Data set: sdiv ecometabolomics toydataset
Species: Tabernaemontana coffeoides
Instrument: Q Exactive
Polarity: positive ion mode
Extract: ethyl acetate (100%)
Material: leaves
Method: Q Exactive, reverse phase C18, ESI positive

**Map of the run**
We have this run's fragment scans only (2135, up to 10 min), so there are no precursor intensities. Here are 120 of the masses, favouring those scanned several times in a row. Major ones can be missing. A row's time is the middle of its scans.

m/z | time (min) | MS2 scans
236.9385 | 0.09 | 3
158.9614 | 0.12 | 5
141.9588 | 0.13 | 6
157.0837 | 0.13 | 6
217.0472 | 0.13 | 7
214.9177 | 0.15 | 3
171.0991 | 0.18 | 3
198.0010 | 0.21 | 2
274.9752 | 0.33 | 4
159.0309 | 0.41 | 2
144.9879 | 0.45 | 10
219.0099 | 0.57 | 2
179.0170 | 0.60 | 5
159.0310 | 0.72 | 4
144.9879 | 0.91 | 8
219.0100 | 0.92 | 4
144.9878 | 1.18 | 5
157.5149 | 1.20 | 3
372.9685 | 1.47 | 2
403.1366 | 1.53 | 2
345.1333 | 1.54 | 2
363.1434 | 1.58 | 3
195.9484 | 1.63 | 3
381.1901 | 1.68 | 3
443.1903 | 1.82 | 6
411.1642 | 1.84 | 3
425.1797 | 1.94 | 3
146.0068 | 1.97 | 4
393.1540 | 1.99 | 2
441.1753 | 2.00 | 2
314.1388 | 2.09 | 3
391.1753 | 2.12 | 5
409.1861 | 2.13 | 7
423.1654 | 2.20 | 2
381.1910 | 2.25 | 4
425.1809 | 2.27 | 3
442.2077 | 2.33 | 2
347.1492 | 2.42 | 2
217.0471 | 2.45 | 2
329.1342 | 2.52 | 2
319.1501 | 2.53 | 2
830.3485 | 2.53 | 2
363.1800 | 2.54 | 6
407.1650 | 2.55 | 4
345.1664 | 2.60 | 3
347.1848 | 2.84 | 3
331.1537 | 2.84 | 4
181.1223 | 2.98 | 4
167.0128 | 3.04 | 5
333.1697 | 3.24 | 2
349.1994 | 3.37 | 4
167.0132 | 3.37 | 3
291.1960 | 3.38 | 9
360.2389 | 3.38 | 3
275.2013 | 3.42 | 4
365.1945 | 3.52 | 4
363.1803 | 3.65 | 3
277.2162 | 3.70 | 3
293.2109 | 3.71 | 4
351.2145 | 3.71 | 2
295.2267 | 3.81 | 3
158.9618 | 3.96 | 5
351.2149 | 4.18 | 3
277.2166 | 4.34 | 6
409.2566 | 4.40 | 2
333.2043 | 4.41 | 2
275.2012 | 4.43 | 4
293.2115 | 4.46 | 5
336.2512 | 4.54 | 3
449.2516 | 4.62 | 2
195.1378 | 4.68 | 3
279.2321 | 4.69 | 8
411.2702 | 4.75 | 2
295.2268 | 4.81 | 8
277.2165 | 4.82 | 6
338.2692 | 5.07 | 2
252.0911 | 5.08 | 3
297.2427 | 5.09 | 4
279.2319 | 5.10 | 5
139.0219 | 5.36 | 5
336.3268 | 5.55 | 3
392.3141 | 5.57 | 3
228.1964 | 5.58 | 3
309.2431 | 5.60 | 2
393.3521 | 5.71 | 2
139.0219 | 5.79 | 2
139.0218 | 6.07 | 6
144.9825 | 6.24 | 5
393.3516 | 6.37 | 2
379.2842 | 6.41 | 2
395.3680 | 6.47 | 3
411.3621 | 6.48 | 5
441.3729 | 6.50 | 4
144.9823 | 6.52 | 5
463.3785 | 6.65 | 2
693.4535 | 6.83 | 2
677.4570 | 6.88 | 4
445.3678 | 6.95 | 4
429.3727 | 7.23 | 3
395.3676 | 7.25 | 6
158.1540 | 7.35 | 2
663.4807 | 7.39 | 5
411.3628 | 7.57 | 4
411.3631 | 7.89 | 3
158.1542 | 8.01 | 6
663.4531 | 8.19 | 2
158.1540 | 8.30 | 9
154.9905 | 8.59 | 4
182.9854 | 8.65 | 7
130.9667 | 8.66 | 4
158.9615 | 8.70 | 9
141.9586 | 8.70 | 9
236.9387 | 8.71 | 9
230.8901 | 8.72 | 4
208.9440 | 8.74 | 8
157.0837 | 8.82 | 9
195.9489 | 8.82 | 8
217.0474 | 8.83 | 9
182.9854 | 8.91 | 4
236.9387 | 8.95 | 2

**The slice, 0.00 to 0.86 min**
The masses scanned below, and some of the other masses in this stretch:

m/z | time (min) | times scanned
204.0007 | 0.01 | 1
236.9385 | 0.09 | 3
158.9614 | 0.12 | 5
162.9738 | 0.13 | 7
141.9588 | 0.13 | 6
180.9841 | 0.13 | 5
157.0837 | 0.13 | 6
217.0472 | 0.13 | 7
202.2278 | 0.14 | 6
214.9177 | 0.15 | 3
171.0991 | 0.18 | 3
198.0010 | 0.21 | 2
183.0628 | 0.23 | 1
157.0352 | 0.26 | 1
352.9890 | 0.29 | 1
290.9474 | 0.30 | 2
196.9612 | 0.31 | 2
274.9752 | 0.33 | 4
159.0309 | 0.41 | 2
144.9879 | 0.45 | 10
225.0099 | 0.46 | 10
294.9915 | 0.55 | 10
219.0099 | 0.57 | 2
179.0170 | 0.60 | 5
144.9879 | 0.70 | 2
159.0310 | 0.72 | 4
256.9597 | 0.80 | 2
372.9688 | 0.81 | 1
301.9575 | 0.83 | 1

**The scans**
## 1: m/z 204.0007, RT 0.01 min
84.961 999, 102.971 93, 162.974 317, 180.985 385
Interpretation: Likely inorganic or metal-containing ion.

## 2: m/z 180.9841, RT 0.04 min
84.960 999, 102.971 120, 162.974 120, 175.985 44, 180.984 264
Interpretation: Likely inorganic or metal-containing ion.

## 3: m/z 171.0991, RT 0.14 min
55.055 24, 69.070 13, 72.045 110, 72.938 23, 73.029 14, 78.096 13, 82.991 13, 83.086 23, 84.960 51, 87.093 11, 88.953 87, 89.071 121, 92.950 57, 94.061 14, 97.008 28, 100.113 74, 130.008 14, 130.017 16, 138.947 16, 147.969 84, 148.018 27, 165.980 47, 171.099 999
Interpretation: No formula scored well. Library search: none.

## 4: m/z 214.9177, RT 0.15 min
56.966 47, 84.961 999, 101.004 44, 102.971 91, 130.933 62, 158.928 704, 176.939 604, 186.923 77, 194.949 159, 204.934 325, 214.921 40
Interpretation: Likely inorganic or metal-containing ion.

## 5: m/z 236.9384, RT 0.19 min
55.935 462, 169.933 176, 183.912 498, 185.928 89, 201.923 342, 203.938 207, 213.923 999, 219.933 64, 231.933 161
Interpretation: Likely inorganic or metal-containing ion.

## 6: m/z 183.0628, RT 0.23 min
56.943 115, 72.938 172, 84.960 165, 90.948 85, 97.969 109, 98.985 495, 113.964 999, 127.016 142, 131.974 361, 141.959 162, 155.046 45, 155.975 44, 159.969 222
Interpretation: Tentative composition C7H12NaO4+. Much of the strong signal is not assigned to this ion.

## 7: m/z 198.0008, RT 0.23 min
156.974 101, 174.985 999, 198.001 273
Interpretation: Likely inorganic or metal-containing ion.

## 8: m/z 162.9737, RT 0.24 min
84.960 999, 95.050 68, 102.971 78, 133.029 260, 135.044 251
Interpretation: Reads as calcium adduct ion (CaC3H7O3S+).

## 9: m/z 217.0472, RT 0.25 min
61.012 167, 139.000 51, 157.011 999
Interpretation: Ranked ion formulas (unconfirmed): C10H8F3O2+ 0.12. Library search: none.

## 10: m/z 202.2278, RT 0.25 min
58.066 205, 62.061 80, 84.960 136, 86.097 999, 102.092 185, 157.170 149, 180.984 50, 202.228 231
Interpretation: Composition C11H28N3+; not identified further. Likely class: Organonitrogen compounds.
Candidates for C11H27N3 [M+H]+, with the chance of each:
2,6,10-Trimethyl-2,6,10-triazaundecane, CN(C)CCCN(C)CCCN(C)C (0.36)
other (0.64)
Assigned peaks:
202.228 = C11H28N3+ (precursor)
157.170 = C9H21N2+ (C2H7N lost)
86.097 = C5H12N+
58.066 = C3H8N+

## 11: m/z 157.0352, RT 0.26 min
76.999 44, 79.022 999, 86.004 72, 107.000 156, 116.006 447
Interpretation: Composition C4H13O2S2+; not identified further.
Assigned peaks:
79.022 = C2H7OS+ (C2H6OS lost)

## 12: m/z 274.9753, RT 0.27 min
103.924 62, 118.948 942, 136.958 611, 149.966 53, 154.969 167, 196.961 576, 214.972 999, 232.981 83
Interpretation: Likely inorganic or metal-containing ion.

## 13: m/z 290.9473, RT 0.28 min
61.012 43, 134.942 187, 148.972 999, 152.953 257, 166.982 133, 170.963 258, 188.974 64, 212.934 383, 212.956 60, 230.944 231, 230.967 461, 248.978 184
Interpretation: Likely inorganic or metal-containing ion.

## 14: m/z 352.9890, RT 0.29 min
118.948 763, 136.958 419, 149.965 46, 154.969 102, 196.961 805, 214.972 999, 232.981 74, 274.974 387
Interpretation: Likely inorganic or metal-containing ion.

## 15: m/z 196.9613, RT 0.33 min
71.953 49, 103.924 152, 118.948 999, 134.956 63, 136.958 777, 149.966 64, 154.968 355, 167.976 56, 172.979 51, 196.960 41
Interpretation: Likely inorganic or metal-containing ion.

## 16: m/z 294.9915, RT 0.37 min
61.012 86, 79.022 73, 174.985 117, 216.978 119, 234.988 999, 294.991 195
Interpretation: Likely inorganic or metal-containing ion.

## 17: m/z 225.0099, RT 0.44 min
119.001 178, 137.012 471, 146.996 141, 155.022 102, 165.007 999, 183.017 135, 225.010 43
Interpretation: Tentative composition C7H10KN2O2S+.
Assigned peaks:
225.010 = C7H10KN2O2S+ (precursor)
165.007 = C5H6KN2O2+ (C2H4S lost)
155.022 = C4H8KN2O2+ (C3H2S lost)
146.996 = C5H4KN2O+ (C2H6OS lost)
137.012 = C4H6KN2O+ (C3H4OS lost)
119.001 = C4H4KN2+

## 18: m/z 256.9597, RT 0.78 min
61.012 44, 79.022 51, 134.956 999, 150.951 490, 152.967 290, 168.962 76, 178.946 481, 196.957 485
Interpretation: Likely inorganic or metal-containing ion.

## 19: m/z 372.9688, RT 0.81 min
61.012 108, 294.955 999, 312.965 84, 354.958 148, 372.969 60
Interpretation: Likely inorganic or metal-containing ion.

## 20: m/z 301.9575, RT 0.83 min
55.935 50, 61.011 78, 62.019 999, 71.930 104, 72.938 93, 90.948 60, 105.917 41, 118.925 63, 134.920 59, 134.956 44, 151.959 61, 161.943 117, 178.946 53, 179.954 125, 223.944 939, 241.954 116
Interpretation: Likely inorganic or metal-containing ion.

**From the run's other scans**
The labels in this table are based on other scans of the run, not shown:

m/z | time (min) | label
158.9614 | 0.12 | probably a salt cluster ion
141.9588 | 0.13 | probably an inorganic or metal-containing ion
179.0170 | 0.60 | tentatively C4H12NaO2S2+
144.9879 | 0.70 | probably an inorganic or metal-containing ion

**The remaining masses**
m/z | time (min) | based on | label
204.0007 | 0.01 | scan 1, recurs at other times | probably an inorganic or metal-containing ion (perhaps background, or a peak's tail)
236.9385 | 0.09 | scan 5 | probably an inorganic or metal-containing ion
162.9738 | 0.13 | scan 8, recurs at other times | probably a calcium adduct ion (perhaps background, or a peak's tail)
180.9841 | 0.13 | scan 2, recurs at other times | probably an inorganic or metal-containing ion (perhaps background, or a peak's tail)
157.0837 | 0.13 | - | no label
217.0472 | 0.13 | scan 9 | no label
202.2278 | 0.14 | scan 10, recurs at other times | C11H28N3+ (perhaps background, or a peak's tail)
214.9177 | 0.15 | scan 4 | probably an inorganic or metal-containing ion
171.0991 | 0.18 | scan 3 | no label
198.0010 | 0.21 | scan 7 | probably an inorganic or metal-containing ion
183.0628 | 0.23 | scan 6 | tentatively C7H12NaO4+ (the spectrum may be mixed)
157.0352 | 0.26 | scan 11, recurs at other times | C4H13O2S2+ (perhaps background, or a peak's tail)
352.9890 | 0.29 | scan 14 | probably an inorganic or metal-containing ion
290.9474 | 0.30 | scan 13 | probably an inorganic or metal-containing ion
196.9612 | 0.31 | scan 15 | probably an inorganic or metal-containing ion
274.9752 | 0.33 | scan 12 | probably an inorganic or metal-containing ion
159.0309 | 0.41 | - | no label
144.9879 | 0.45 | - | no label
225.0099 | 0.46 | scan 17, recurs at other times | tentatively C7H10KN2O2S+ (perhaps background, or a peak's tail)
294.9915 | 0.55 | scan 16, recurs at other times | probably an inorganic or metal-containing ion (perhaps background, or a peak's tail)
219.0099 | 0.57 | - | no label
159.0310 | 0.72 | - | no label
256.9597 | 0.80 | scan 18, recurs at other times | probably an inorganic or metal-containing ion (perhaps background, or a peak's tail)
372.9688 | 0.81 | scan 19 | probably an inorganic or metal-containing ion
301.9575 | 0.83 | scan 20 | probably an inorganic or metal-containing ion